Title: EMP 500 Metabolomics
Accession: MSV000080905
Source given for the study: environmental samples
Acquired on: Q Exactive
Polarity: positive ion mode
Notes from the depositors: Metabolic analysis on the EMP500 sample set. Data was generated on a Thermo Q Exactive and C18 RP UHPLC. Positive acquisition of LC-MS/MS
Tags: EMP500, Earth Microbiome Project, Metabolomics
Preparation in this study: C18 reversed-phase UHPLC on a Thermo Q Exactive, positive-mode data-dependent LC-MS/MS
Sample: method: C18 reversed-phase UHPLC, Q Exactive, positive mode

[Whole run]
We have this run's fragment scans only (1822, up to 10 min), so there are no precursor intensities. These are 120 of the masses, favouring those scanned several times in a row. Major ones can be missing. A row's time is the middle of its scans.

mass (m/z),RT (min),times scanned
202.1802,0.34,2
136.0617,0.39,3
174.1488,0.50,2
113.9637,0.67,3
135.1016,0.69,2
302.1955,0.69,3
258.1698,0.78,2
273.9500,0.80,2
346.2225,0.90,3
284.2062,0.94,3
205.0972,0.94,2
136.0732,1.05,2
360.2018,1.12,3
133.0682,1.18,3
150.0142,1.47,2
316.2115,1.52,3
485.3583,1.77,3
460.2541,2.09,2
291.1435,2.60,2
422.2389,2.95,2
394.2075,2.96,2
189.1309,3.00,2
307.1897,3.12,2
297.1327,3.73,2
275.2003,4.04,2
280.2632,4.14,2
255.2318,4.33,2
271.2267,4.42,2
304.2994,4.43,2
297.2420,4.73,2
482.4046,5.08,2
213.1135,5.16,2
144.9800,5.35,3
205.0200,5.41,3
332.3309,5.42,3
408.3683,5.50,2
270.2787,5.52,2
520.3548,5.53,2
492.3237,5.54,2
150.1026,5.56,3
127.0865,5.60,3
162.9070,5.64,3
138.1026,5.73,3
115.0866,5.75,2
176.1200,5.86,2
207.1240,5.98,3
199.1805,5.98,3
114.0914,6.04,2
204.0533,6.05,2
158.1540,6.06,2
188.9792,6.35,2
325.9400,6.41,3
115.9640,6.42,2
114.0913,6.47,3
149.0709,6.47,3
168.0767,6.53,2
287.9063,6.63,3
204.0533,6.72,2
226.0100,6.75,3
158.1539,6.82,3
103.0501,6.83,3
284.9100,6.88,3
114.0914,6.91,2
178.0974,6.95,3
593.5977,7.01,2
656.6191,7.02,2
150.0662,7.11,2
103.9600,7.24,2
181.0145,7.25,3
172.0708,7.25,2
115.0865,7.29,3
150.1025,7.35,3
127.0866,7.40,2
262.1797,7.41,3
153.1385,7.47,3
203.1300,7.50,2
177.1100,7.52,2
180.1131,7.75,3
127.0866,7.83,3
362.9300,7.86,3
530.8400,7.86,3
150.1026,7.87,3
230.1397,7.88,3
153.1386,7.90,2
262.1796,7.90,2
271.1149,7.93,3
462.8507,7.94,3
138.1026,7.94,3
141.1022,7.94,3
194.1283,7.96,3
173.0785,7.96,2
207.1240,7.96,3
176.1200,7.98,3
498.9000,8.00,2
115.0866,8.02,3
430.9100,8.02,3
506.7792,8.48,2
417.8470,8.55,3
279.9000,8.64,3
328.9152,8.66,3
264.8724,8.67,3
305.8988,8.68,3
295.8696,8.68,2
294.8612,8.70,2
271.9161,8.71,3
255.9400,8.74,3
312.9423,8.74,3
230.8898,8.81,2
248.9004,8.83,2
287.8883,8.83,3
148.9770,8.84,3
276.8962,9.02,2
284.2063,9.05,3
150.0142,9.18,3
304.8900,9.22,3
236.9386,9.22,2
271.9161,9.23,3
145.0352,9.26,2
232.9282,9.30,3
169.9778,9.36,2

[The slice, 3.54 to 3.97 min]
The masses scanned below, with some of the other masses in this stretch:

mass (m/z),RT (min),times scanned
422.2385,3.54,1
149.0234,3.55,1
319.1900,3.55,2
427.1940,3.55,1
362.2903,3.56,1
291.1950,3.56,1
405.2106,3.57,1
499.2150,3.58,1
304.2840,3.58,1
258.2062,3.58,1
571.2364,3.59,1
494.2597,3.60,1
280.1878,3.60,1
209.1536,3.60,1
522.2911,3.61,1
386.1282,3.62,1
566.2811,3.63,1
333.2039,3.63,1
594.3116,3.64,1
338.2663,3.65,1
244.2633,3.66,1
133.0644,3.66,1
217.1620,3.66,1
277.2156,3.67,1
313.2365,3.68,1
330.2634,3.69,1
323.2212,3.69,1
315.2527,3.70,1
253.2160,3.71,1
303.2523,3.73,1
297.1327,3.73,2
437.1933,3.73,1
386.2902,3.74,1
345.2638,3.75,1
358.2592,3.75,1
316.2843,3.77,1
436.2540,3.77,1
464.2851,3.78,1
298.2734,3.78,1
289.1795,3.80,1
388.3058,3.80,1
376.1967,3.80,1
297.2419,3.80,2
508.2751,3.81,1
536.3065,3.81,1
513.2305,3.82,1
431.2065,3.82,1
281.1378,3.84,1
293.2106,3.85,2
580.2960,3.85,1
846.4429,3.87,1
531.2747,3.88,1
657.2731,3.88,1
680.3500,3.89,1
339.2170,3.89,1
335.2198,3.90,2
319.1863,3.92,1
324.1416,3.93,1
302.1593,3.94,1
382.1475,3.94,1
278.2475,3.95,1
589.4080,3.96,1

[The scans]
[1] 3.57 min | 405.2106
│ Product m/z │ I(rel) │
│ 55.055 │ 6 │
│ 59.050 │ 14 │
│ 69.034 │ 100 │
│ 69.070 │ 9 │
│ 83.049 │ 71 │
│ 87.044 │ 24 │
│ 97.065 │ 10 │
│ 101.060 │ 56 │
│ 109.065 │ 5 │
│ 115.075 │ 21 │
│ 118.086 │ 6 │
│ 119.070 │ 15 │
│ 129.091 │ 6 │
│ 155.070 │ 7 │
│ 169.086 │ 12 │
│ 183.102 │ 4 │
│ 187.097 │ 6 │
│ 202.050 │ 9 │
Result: Best ion formula, uncertain: C19H33O9+.
Assigned peaks:
- 55.055 C4H7+
- 59.050 C3H7O+
- 69.034 C4H5O+
- 69.070 C5H9+
- 83.049 C5H7O+
- 87.044 C4H7O2+
- 97.065 C6H9O+
- 101.060 C5H9O2+
- 109.065 C7H9O+
- 115.075 C6H11O2+
- 119.070 C5H11O3+
- 129.091 C7H13O2+
- 155.070 C8H11O3+
- 169.086 C9H13O3+
- 183.102 C10H15O3+
- 187.097 C9H15O4+

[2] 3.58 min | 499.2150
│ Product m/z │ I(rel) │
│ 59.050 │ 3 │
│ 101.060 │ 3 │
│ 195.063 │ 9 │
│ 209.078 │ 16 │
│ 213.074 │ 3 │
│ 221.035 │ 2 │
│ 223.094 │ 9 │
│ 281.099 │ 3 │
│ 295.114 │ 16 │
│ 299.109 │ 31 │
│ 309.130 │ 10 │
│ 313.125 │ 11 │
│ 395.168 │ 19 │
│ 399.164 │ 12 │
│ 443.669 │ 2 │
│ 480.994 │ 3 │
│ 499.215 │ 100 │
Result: C22H36NaO11+; most likely C22H36O11 as [M+Na]+. No structure assigned.
Assigned peaks:
- 59.050 C3H7O+
- 101.060 C5H9O2+
- 195.063 C8H12NaO4+
- 209.078 C9H14NaO4+
- 213.074 C8H14NaO5+
- 223.094 C10H16NaO4+
- 281.099 C12H18NaO6+
- 295.114 C13H20NaO6+
- 299.109 C12H20NaO7+
- 309.130 C14H22NaO6+
- 313.125 C13H22NaO7+
- 395.168 C18H28NaO8+
- 499.215 C22H36NaO11+ (precursor)

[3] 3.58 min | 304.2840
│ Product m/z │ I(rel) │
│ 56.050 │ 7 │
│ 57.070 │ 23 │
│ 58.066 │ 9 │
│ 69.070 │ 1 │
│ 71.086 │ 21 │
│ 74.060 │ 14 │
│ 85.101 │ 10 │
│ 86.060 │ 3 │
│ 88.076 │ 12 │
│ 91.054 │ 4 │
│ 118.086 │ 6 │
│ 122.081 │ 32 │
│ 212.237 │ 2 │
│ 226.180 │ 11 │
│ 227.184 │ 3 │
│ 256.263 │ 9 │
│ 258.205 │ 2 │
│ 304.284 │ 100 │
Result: C17H38NO3+; most likely C17H37NO3 as [M+H]+. No structure assigned.
Structure candidates for C17H37NO3 [M+H]+, most likely first:
- 0.49 N,N-bis(2-hydroxyethyl)tridecan-1-amine oxide, CCCCCCCCCCCCC[N+]([O-])(CCO)CCO
- 0.51 not listed
Assigned peaks:
- 56.050 C3H6N+
- 57.070 C4H9+
- 58.066 C3H8N+
- 71.086 C5H11+
- 74.060 C3H8NO+
- 85.101 C6H13+
- 86.060 C4H8NO+
- 88.076 C4H10NO+
- 91.054 C7H7+
- 118.086 C5H12NO2+
- 122.081 C4H12NO3+
- 212.237 C14H30N+
- 256.263 C16H34NO+
- 304.284 C17H38NO3+ (precursor)

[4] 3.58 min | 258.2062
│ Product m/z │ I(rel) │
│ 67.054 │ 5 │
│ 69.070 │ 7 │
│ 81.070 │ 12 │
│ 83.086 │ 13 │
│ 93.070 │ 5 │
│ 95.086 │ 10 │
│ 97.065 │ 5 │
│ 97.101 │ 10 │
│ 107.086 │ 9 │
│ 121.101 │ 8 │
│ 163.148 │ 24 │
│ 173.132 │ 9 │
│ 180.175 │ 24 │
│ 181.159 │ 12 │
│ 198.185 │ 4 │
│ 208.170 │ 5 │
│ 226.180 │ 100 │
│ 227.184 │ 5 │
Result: C14H28NO3+; most likely C14H27NO3 as [M+H]+. No structure assigned. Likely class: Fatty Acyls.
Structure candidates for C14H27NO3 [M+H]+, most likely first:
- 0.09 COC(=O)CCCCCCCCCCCC(N)=O (in silico)
- 0.03 14-amino-14-oxotetradecanoic acid, NC(=O)CCCCCCCCCCCCC(=O)O (in silico)
- 0.88 not listed
Assigned peaks:
- 67.054 C5H7+
- 69.070 C5H9+
- 81.070 C6H9+
- 83.086 C6H11+
- 93.070 C7H9+
- 95.086 C7H11+
- 97.065 C6H9O+
- 97.101 C7H13+
- 107.086 C8H11+
- 121.101 C9H13+
- 163.148 C12H19+
- 173.132 C13H17+
- 180.175 C12H22N+
- 181.159 C12H21O+
- 198.185 C12H24NO+
- 208.170 C13H22NO+
- 226.180 C13H24NO2+

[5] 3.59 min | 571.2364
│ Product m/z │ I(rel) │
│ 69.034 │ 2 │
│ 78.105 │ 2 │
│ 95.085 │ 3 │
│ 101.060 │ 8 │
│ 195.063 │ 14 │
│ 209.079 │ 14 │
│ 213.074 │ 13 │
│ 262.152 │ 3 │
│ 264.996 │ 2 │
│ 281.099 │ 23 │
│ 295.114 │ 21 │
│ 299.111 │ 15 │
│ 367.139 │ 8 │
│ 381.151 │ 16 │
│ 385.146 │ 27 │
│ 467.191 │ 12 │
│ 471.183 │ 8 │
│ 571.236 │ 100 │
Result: C25H40NaO13+; most likely C25H40O13 as [M+Na]+. No structure assigned. Likely class: Carboxylic acids and derivatives.
Structure candidates for C25H40O13 [M+Na]+, most likely first:
- 0.18 COC(=O)CC(C)OC(=O)CC(C)OC(=O)CC(C)OC(=O)CC(C)OC(=O)CC(C)OC(=O)CC(C)O (in silico)
- 0.04 CCC(O)C(=O)OC(CC)C(=O)OC(CC)C(=O)OC(CC)C(=O)OC(CC)C(=O)OC(CC)C(=O)OC
- 0.78 not listed
Assigned peaks:
- 69.034 C4H5O+
- 95.085 C7H11+
- 101.060 C5H9O2+
- 195.063 C8H12NaO4+
- 209.079 C9H14NaO4+
- 213.074 C8H14NaO5+
- 264.996 C9H6NaO8+
- 281.099 C12H18NaO6+
- 295.114 C13H20NaO6+
- 367.139 C18H23O8+
- 381.151 C17H26NaO8+
- 385.146 C16H26NaO9+
- 471.183 C20H32NaO11+
- 571.236 C25H40NaO13+ (precursor)

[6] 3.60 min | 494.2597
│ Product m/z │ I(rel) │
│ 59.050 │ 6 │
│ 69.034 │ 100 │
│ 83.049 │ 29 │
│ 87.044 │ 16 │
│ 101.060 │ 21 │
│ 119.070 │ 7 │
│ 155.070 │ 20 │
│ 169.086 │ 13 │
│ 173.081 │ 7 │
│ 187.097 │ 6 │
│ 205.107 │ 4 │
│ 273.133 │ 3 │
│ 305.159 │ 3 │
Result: Appears at about the same time as scan 2, and together they fit one molecule, C22H36O11, as [M+Na]+ there and [M+NH4]+ here. The ion is then C22H40NO11+.
Assigned peaks:
- 59.050 C3H7O+
- 69.034 C4H5O+
- 83.049 C5H7O+
- 87.044 C4H7O2+
- 101.060 C5H9O2+
- 119.070 C5H11O3+
- 155.070 C8H11O3+
- 169.086 C9H13O3+
- 173.081 C8H13O4+
- 187.097 C9H15O4+

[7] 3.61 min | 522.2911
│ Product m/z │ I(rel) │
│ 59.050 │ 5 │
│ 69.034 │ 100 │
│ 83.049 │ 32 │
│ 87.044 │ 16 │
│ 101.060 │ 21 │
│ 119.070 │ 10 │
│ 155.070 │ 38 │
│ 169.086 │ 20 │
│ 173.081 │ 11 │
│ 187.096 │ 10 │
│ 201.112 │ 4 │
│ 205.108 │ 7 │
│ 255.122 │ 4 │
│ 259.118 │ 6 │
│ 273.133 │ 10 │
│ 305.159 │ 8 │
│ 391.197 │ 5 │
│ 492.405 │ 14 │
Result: C24H44NO11+; most likely C24H40O11 as [M+NH4]+. No structure assigned.
Assigned peaks:
- 59.050 C3H7O+
- 69.034 C4H5O+
- 83.049 C5H7O+
- 87.044 C4H7O2+
- 101.060 C5H9O2+
- 119.070 C5H11O3+
- 155.070 C8H11O3+
- 169.086 C9H13O3+
- 173.081 C8H13O4+
- 187.096 C9H15O4+
- 201.112 C10H17O4+
- 205.108 C9H17O5+
- 255.122 C13H19O5+
- 259.118 C12H19O6+
- 273.133 C13H21O6+
- 305.159 C14H25O7+
- 391.197 C18H31O9+

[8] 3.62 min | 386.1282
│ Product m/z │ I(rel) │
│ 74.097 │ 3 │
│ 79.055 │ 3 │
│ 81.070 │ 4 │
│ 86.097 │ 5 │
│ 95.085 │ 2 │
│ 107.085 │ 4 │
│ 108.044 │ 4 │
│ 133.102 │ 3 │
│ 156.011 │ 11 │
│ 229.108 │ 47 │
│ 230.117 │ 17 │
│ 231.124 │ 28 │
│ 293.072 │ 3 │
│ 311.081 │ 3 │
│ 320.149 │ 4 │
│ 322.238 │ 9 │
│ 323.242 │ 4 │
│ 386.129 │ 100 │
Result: C18H20N5O3S+; most likely C18H19N5O3S as [M+H]+. No structure assigned. Likely class: Benzene and substituted derivatives.
Structure candidates for C18H19N5O3S [M+H]+, most likely first:
- 0.11 Nc1ccc(S(=O)(=O)Nc2nc3ccccc3nc2N2CCOCC2)cc1
- 0.89 not listed
Assigned peaks:
- 74.097 C4H12N+
- 79.055 C6H7+
- 81.070 C6H9+
- 86.097 C5H12N+
- 95.085 C7H11+
- 107.085 C8H11+
- 108.044 C6H6NO+
- 133.102 C10H13+
- 156.011 C6H6NO2S+
- 229.108 C12H13N4O+
- 231.124 C12H15N4O+
- 293.072 C12H13N4O3S+
- 386.129 C18H20N5O3S+ (precursor)

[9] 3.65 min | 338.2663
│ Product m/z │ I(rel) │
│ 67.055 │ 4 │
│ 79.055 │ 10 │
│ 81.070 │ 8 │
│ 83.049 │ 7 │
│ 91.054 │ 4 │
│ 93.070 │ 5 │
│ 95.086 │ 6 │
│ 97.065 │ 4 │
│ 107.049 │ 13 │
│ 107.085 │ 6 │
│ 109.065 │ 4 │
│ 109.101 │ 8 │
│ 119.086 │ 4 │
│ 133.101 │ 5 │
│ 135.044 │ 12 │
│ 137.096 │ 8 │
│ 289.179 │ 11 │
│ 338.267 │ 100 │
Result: Best ion formula, uncertain: C18H37NNaO3+. Another ion of the same compound would help confirm this.
Assigned peaks:
- 67.055 C5H7+
- 79.055 C6H7+
- 81.070 C6H9+
- 83.049 C5H7O+
- 91.054 C7H7+
- 93.070 C7H9+
- 95.086 C7H11+
- 97.065 C6H9O+
- 107.049 C7H7O+
- 107.085 C8H11+
- 109.065 C7H9O+
- 109.101 C8H13+
- 119.086 C9H11+
- 133.101 C10H13+
- 137.096 C9H13O+
- 338.267 C18H37NNaO3+ (precursor)

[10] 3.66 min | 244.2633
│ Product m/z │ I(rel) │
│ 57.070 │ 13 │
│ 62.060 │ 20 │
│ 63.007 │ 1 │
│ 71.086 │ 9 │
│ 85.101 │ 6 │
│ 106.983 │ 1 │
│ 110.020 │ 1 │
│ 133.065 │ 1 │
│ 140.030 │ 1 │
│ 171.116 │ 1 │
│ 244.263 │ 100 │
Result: The ion is C15H34NO+.
Assigned peaks:
- 57.070 C4H9+
- 62.060 C2H8NO+
- 71.086 C5H11+
- 85.101 C6H13+
- 244.263 C15H34NO+ (precursor)

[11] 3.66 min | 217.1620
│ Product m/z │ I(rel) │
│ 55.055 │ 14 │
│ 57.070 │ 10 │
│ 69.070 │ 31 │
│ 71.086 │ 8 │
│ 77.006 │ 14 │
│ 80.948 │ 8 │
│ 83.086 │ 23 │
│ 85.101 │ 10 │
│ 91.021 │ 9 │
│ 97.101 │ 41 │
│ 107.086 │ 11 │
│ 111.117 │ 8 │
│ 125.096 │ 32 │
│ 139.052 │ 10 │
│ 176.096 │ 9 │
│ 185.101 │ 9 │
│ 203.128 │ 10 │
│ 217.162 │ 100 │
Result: C12H25OS+; most likely C12H24OS as [M+H]+. No structure assigned.
Structure candidates for C12H24OS [M+H]+, most likely first:
- 0.10 CCCCCCCCCCCC=S=O (in silico)
- 0.90 not listed
Assigned peaks:
- 55.055 C4H7+
- 57.070 C4H9+
- 69.070 C5H9+
- 71.086 C5H11+
- 77.006 C2H5OS+
- 83.086 C6H11+
- 85.101 C6H13+
- 91.021 C3H7OS+
- 97.101 C7H13+
- 107.086 C8H11+
- 111.117 C8H15+
- 125.096 C8H13O+
- 217.162 C12H25OS+ (precursor)

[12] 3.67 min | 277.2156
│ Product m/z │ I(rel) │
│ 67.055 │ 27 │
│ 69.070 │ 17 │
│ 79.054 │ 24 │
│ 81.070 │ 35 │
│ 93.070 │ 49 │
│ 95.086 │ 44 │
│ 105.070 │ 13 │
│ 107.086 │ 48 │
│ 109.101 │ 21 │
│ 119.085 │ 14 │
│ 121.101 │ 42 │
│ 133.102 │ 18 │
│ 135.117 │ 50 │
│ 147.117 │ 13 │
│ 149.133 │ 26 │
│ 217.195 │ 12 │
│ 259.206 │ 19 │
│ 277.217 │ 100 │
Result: The ion is C18H29O2+.
Assigned peaks:
- 67.055 C5H7+
- 69.070 C5H9+
- 79.054 C6H7+
- 81.070 C6H9+
- 93.070 C7H9+
- 95.086 C7H11+
- 105.070 C8H9+
- 107.086 C8H11+
- 109.101 C8H13+
- 119.085 C9H11+
- 121.101 C9H13+
- 133.102 C10H13+
- 135.117 C10H15+
- 147.117 C11H15+
- 149.133 C11H17+
- 217.195 C16H25+
- 259.206 C18H27O+
- 277.217 C18H29O2+ (precursor)

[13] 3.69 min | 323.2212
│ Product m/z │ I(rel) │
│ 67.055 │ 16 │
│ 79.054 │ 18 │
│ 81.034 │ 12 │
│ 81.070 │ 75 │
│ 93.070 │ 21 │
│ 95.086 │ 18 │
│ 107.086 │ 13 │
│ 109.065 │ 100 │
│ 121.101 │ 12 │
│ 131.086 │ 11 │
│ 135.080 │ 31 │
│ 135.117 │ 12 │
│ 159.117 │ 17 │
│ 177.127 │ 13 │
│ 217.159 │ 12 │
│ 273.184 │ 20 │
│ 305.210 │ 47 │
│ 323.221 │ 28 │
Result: The ion is C19H31O4+.
Assigned peaks:
- 67.055 C5H7+
- 79.054 C6H7+
- 81.034 C5H5O+
- 81.070 C6H9+
- 93.070 C7H9+
- 95.086 C7H11+
- 107.086 C8H11+
- 109.065 C7H9O+
- 121.101 C9H13+
- 131.086 C10H11+
- 135.080 C9H11O+
- 135.117 C10H15+
- 159.117 C12H15+
- 177.127 C12H17O+
- 217.159 C15H21O+
- 273.184 C18H25O2+
- 305.210 C19H29O3+
- 323.221 C19H31O4+ (precursor)

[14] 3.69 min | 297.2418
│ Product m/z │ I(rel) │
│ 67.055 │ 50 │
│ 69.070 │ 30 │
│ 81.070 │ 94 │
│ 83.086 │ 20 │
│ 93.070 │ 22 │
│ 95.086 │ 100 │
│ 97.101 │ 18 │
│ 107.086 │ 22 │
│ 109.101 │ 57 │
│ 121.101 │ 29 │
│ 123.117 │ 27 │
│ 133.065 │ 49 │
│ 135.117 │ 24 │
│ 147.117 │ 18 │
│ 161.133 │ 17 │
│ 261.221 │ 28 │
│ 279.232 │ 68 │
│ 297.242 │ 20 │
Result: The ion is C18H33O3+.
Assigned peaks:
- 67.055 C5H7+
- 69.070 C5H9+
- 81.070 C6H9+
- 83.086 C6H11+
- 93.070 C7H9+
- 95.086 C7H11+
- 97.101 C7H13+
- 107.086 C8H11+
- 109.101 C8H13+
- 121.101 C9H13+
- 123.117 C9H15+
- 133.065 C9H9O+
- 135.117 C10H15+
- 147.117 C11H15+
- 161.133 C12H17+
- 261.221 C18H29O+
- 279.232 C18H31O2+
- 297.242 C18H33O3+ (precursor)

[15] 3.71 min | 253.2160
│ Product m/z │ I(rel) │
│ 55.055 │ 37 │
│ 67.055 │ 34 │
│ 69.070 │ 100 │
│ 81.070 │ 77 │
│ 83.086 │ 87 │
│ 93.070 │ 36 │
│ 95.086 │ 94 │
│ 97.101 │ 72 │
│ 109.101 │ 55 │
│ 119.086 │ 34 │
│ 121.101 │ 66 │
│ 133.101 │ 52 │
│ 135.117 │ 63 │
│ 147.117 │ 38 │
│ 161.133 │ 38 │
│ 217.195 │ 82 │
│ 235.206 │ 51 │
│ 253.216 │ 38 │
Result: The ion is C16H29O2+.
Assigned peaks:
- 55.055 C4H7+
- 67.055 C5H7+
- 69.070 C5H9+
- 81.070 C6H9+
- 83.086 C6H11+
- 93.070 C7H9+
- 95.086 C7H11+
- 97.101 C7H13+
- 109.101 C8H13+
- 119.086 C9H11+
- 121.101 C9H13+
- 133.101 C10H13+
- 135.117 C10H15+
- 217.195 C16H25+
- 235.206 C16H27O+
- 253.216 C16H29O2+ (precursor)

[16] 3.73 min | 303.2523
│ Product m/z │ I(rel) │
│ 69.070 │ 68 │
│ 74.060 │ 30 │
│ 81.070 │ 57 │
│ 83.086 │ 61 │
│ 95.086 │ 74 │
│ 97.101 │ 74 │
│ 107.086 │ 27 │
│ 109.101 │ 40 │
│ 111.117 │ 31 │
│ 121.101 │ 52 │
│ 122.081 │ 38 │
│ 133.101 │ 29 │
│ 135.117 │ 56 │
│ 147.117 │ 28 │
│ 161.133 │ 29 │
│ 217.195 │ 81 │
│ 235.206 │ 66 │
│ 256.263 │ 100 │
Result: C17H35O4+; most likely C17H34O4 as [M+H]+. No structure assigned. Likely class: Fatty Acyls.
Structure candidates for C17H34O4 [M+H]+, most likely first:
- 0.28 methyl 10,16-dihydroxyhexadecanoate, COC(=O)CCCCCCCCC(O)CCCCCCO
- 0.14 methyl 9,16-dihydroxyhexadecanoate, COC(=O)CCCCCCCC(O)CCCCCCCO
- 0.04 methyl 7,16-dihydroxyhexadecanoate, COC(=O)CCCCCC(O)CCCCCCCCCO
- 0.03 methyl 8,16-dihydroxyhexadecanoate, COC(=O)CCCCCCC(O)CCCCCCCCO
- 0.51 not listed
Assigned peaks:
- 69.070 C5H9+
- 81.070 C6H9+
- 83.086 C6H11+
- 95.086 C7H11+
- 97.101 C7H13+
- 107.086 C8H11+
- 109.101 C8H13+
- 111.117 C8H15+
- 121.101 C9H13+
- 133.101 C10H13+
- 135.117 C10H15+
- 147.117 C11H15+
- 161.133 C12H17+
- 217.195 C16H25+
- 235.206 C16H27O+

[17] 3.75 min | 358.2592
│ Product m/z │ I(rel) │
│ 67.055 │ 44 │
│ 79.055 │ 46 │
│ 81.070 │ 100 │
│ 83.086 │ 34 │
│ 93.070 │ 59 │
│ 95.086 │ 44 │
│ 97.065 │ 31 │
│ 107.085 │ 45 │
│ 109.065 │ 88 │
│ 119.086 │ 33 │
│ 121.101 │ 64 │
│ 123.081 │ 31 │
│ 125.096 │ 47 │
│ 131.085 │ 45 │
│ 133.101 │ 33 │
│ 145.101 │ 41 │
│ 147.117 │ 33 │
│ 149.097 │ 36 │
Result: C19H36NO5+; most likely C19H32O5 as [M+NH4]+. No structure assigned.
Assigned peaks:
- 67.055 C5H7+
- 79.055 C6H7+
- 81.070 C6H9+
- 83.086 C6H11+
- 93.070 C7H9+
- 95.086 C7H11+
- 97.065 C6H9O+
- 107.085 C8H11+
- 109.065 C7H9O+
- 119.086 C9H11+
- 121.101 C9H13+
- 123.081 C8H11O+
- 125.096 C8H13O+
- 131.085 C10H11+
- 133.101 C10H13+
- 145.101 C11H13+
- 147.117 C11H15+
- 149.097 C10H13O+

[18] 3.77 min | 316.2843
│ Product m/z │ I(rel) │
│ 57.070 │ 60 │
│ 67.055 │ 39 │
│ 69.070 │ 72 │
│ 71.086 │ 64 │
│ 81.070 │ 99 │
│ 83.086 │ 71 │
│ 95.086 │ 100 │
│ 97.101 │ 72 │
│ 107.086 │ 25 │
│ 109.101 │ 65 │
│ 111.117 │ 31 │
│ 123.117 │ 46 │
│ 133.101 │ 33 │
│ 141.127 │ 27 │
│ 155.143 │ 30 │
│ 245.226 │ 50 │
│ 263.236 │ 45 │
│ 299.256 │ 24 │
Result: The ion is C18H38NO3+.
Assigned peaks:
- 57.070 C4H9+
- 67.055 C5H7+
- 69.070 C5H9+
- 71.086 C5H11+
- 81.070 C6H9+
- 83.086 C6H11+
- 95.086 C7H11+
- 97.101 C7H13+
- 107.086 C8H11+
- 109.101 C8H13+
- 111.117 C8H15+
- 123.117 C9H15+
- 133.101 C10H13+
- 141.127 C9H17O+
- 155.143 C10H19O+
- 245.226 C18H29+
- 263.236 C18H31O+

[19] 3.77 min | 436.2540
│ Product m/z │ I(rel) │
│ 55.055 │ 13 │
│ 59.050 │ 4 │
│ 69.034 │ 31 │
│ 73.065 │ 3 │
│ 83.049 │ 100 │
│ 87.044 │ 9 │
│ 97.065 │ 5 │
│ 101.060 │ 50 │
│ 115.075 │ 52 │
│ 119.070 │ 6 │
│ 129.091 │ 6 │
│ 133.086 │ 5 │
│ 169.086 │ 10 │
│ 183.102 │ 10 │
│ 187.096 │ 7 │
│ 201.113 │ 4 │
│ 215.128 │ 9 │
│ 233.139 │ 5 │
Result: C20H38NO9+; most likely C20H34O9 as [M+NH4]+. No structure assigned.
Assigned peaks:
- 55.055 C4H7+
- 59.050 C3H7O+
- 69.034 C4H5O+
- 83.049 C5H7O+
- 87.044 C4H7O2+
- 97.065 C6H9O+
- 101.060 C5H9O2+
- 115.075 C6H11O2+
- 119.070 C5H11O3+
- 129.091 C7H13O2+
- 133.086 C6H13O3+
- 169.086 C9H13O3+
- 183.102 C10H15O3+
- 187.096 C9H15O4+
- 201.113 C10H17O4+
- 215.128 C11H19O4+
- 233.139 C11H21O5+

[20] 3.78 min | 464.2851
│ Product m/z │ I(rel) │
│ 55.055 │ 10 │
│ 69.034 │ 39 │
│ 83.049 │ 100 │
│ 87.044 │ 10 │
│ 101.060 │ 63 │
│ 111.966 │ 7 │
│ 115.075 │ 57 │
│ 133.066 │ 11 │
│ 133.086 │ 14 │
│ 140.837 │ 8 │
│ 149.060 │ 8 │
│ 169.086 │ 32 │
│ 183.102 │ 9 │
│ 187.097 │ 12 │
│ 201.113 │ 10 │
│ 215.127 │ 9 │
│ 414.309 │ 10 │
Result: C22H42NO9+; most likely C22H38O9 as [M+NH4]+. No structure assigned.
Assigned peaks:
- 55.055 C4H7+
- 69.034 C4H5O+
- 83.049 C5H7O+
- 87.044 C4H7O2+
- 101.060 C5H9O2+
- 115.075 C6H11O2+
- 133.066 C9H9O+
- 133.086 C6H13O3+
- 149.060 C9H9O2+
- 169.086 C9H13O3+
- 183.102 C10H15O3+
- 187.097 C9H15O4+
- 201.113 C10H17O4+
- 215.127 C11H19O4+

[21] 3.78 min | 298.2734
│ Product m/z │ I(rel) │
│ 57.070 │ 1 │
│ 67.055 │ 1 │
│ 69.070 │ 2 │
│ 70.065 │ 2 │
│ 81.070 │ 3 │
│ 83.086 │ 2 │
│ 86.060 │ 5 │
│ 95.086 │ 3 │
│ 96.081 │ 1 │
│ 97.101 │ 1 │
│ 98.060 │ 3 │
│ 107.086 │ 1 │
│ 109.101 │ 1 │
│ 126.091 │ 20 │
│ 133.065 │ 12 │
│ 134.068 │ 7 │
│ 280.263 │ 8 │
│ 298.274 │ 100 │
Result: The ion is C18H36NO2+.
Assigned peaks:
- 57.070 C4H9+
- 67.055 C5H7+
- 69.070 C5H9+
- 70.065 C4H8N+
- 81.070 C6H9+
- 83.086 C6H11+
- 86.060 C4H8NO+
- 95.086 C7H11+
- 96.081 C6H10N+
- 97.101 C7H13+
- 98.060 C5H8NO+
- 107.086 C8H11+
- 109.101 C8H13+
- 126.091 C7H12NO+
- 280.263 C18H34NO+
- 298.274 C18H36NO2+ (precursor)

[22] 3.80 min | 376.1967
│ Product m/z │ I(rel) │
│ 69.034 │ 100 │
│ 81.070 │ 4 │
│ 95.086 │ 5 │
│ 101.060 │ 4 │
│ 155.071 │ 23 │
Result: Formula candidates: C17H30NO8+, score 0.85. If right, neutral C17H26O8, [M+NH4]+. Assuming C17H30NO8+: assigned ions: 155.071 C8H11O3+, 101.060 C5H9O2+, 95.086 C7H11+, 81.070 C6H9+, 69.034 C4H5O+. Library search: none.

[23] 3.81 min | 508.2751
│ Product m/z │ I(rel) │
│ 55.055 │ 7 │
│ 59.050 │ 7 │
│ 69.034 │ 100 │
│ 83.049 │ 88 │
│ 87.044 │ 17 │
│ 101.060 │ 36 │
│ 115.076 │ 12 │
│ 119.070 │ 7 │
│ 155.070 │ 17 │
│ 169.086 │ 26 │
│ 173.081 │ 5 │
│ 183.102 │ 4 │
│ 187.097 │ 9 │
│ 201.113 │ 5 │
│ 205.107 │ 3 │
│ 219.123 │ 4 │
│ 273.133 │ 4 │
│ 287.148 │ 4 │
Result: C23H42NO11+; most likely C23H38O11 as [M+NH4]+. No structure assigned. Likely class: Carboxylic acids and derivatives.
Assigned peaks:
- 55.055 C4H7+
- 59.050 C3H7O+
- 69.034 C4H5O+
- 83.049 C5H7O+
- 87.044 C4H7O2+
- 101.060 C5H9O2+
- 115.076 C6H11O2+
- 119.070 C5H11O3+
- 155.070 C8H11O3+
- 169.086 C9H13O3+
- 173.081 C8H13O4+
- 183.102 C10H15O3+
- 187.097 C9H15O4+
- 201.113 C10H17O4+
- 219.123 C10H19O5+

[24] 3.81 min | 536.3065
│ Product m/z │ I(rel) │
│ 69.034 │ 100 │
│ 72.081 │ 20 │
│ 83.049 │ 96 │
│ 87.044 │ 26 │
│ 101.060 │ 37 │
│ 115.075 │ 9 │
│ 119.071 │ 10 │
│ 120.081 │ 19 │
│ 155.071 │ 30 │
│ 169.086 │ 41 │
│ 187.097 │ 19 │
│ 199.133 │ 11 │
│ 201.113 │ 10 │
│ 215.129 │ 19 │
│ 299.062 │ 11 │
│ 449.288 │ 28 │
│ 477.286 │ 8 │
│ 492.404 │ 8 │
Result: C25H46NO11+; most likely C25H42O11 as [M+NH4]+. No structure assigned. Likely class: Carboxylic acids and derivatives.
Assigned peaks:
- 69.034 C4H5O+
- 83.049 C5H7O+
- 87.044 C4H7O2+
- 101.060 C5H9O2+
- 115.075 C6H11O2+
- 119.071 C5H11O3+
- 155.071 C8H11O3+
- 169.086 C9H13O3+
- 187.097 C9H15O4+
- 199.133 C11H19O3+
- 201.113 C10H17O4+
- 299.062 C9H15O11+

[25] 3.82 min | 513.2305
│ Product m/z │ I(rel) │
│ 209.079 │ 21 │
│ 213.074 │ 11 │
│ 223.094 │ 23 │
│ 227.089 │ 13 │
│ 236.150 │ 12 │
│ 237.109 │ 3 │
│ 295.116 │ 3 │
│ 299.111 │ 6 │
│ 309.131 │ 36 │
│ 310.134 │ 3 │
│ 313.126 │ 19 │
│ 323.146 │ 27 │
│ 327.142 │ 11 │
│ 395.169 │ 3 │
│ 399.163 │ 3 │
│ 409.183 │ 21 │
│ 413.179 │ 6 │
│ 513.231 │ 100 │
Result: Comes out with scan 23, and the two masses fit one molecule, C23H38O11, as [M+NH4]+ there and [M+Na]+ here. The ion is then C23H38NaO11+.
Assigned peaks:
- 209.079 C9H14NaO4+
- 213.074 C8H14NaO5+
- 223.094 C10H16NaO4+
- 227.089 C9H16NaO5+
- 237.109 C11H18NaO4+
- 295.116 C13H20NaO6+
- 299.111 C12H20NaO7+
- 309.131 C14H22NaO6+
- 313.126 C13H22NaO7+
- 323.146 C15H24NaO6+
- 399.163 C17H28NaO9+
- 409.183 C19H30NaO8+
- 413.179 C18H30NaO9+
- 513.231 C23H38NaO11+ (precursor)

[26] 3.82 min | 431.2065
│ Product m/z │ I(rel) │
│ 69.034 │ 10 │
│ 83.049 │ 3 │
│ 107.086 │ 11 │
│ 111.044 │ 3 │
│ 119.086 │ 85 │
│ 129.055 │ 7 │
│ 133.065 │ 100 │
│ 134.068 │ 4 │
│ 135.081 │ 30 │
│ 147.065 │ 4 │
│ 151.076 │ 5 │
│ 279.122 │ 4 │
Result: Best ion formula, uncertain: C24H31O7+.
Assigned peaks:
- 69.034 C4H5O+
- 107.086 C8H11+
- 119.086 C9H11+
- 129.055 C6H9O3+
- 133.065 C9H9O+
- 135.081 C9H11O+
- 151.076 C9H11O2+

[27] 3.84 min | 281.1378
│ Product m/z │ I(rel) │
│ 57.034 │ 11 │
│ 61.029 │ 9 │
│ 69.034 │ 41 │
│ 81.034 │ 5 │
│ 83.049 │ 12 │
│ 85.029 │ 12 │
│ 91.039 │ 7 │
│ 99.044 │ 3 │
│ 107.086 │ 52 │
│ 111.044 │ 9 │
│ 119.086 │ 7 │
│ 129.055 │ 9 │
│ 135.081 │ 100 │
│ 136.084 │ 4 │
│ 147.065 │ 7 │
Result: The ion is C15H21O5+.
Structure candidates for C15H22O6 [M+H-H2O]+, most likely first:
- 0.27 Cc1ccc(C2OC(CO)C(O)C(C(O)CO)O2)cc1C
- 0.09 Cc1ccc(C2OCC(O)C(C(O)C(O)CO)O2)cc1C
- 0.07 Cc1ccc(C2OCC(O)C(C(O)C(O)CO)O2)c(C)c1
- 0.57 not listed
Assigned peaks:
- 57.034 C3H5O+
- 61.029 C2H5O2+
- 69.034 C4H5O+
- 81.034 C5H5O+
- 83.049 C5H7O+
- 85.029 C4H5O2+
- 91.039 C3H7O3+
- 107.086 C8H11+
- 111.044 C6H7O2+
- 119.086 C9H11+
- 129.055 C6H9O3+
- 135.081 C9H11O+
- 147.065 C6H11O4+

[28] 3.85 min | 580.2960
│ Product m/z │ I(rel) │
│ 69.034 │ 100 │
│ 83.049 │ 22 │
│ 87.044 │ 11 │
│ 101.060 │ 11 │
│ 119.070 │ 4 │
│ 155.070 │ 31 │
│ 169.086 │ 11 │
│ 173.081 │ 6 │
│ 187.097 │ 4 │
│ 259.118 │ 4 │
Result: C26H46NO13+; most likely C26H42O13 as [M+NH4]+. No structure assigned.
Assigned peaks:
- 69.034 C4H5O+
- 83.049 C5H7O+
- 87.044 C4H7O2+
- 101.060 C5H9O2+
- 155.070 C8H11O3+
- 169.086 C9H13O3+
- 173.081 C8H13O4+
- 259.118 C12H19O6+

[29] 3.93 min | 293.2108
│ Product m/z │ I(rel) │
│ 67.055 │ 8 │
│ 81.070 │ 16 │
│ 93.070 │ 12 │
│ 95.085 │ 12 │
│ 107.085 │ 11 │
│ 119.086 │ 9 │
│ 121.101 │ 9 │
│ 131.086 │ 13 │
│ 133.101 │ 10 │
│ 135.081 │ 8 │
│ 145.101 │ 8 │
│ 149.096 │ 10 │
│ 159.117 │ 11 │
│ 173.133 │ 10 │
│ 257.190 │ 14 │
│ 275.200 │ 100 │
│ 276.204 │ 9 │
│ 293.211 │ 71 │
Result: C18H29O3+; most likely C18H28O3 as [M+H]+. No structure assigned.
Structure candidates for C18H28O3 [M+H]+, most likely first:
- 0.27 8-[3-oxo-2-[(E)-pent-2-enyl]cyclopenten-1-yl]octanoic acid, CCC=CCC1=C(CCCCCCCC(=O)O)CCC1=O
- 0.73 not listed
Assigned peaks:
- 67.055 C5H7+
- 81.070 C6H9+
- 93.070 C7H9+
- 95.085 C7H11+
- 107.085 C8H11+
- 119.086 C9H11+
- 121.101 C9H13+
- 131.086 C10H11+
- 133.101 C10H13+
- 135.081 C9H11O+
- 145.101 C11H13+
- 149.096 C10H13O+
- 159.117 C12H15+
- 173.133 C13H17+
- 257.190 C18H25O+
- 275.200 C18H27O2+
- 293.211 C18H29O3+ (precursor)

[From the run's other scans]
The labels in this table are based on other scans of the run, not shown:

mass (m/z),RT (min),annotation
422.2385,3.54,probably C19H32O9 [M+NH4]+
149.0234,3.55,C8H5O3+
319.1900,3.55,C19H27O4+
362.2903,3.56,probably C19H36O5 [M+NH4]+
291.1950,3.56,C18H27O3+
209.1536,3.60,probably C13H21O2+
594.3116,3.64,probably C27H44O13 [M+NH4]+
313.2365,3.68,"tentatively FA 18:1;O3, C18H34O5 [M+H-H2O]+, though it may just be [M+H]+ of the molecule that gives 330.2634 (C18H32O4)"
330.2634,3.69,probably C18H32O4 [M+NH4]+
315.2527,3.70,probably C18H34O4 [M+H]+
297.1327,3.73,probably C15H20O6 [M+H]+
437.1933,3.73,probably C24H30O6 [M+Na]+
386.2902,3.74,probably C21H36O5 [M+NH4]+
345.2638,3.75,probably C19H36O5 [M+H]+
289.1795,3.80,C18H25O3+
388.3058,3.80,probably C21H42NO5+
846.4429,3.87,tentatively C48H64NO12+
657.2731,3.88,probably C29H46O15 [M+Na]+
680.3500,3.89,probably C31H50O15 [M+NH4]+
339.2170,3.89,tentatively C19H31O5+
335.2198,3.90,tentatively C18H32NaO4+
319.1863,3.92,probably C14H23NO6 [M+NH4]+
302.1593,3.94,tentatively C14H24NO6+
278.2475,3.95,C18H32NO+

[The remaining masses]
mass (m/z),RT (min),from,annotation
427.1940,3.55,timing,probably [M+Na]+ of the molecule that gives 422.2385 (C19H32O9)
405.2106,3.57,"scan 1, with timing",probably [M+H]+ of the molecule that gives 422.2385 (C19H32O9)
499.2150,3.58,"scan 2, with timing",probably [M+Na]+ of the molecule that gives 494.2597 (C22H36O11)
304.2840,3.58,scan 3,probably C17H37NO3 [M+H]+
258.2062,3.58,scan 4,probably C14H27NO3 [M+H]+
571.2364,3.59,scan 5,probably C25H40O13 [M+Na]+
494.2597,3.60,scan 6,probably C22H36O11 [M+NH4]+
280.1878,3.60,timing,probably [M+Na]+ of the molecule that gives 258.2062 (C14H27NO3)
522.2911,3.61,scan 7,probably C24H40O11 [M+NH4]+
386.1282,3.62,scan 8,probably C18H19N5O3S [M+H]+
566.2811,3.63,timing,probably [M+NH4]+ of the molecule that gives 571.2364 (C25H40O13)
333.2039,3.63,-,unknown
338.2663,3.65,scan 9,tentatively C18H37NNaO3+
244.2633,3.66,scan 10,C15H34NO+
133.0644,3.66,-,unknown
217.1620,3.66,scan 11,probably C12H24OS [M+H]+
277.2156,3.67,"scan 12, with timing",probably [M+H-2H2O]+ of the molecule that gives 330.2634 (C18H32O4)
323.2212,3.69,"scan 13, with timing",probably [M+H-H2O]+ of the molecule that gives 358.2592 (C19H32O5)
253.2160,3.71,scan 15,C16H29O2+
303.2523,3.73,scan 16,probably C17H34O4 [M+H]+
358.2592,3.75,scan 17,probably C19H32O5 [M+NH4]+
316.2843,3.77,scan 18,C18H38NO3+
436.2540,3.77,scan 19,probably C20H34O9 [M+NH4]+
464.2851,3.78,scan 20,probably C22H38O9 [M+NH4]+
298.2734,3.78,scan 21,C18H36NO2+
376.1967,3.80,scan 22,unknown
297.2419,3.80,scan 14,C18H33O3+
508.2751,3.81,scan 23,probably C23H38O11 [M+NH4]+
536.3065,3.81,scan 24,probably C25H42O11 [M+NH4]+
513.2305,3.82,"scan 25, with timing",probably [M+Na]+ of the molecule that gives 508.2751 (C23H38O11)
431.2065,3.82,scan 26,tentatively C24H31O7+
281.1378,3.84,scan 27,C15H21O5+
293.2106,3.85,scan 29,probably C18H28O3 [M+H]+
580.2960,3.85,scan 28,probably C26H42O13 [M+NH4]+
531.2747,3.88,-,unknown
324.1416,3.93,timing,probably [M+Na]+ of the molecule that gives 319.1863 (C14H23NO6)
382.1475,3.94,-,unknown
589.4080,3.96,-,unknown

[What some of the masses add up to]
- At 3.54 min, 3 masses probably come from one molecule, C19H32O9: 422.2385 [M+NH4]+, 405.2106 [M+H]+ and 427.1940 [M+Na]+.
- At 3.58 min, 2 masses probably come from one molecule, C14H27NO3: 258.2062 [M+H]+ and 280.1878 [M+Na]+.
- At 3.59 min, 2 masses probably come from one molecule, C25H40O13: 571.2364 [M+Na]+ and 566.2811 [M+NH4]+.
- At 3.60 min, 2 masses probably come from one molecule, C22H36O11: 494.2597 [M+NH4]+ and 499.2150 [M+Na]+.
- At 3.69 min, 2 masses probably come from one molecule, C18H32O4: 330.2634 [M+NH4]+ and 277.2156 [M+H-2H2O]+.
- At 3.75 min, 2 masses probably come from one molecule, C19H32O5: 358.2592 [M+NH4]+ and 323.2212 [M+H-H2O]+.
- At 3.81 min, 2 masses probably come from one molecule, C23H38O11: 508.2751 [M+NH4]+ and 513.2305 [M+Na]+.
- At 3.92 min, 2 masses probably come from one molecule, C14H23NO6: 319.1863 [M+NH4]+ and 324.1416 [M+Na]+.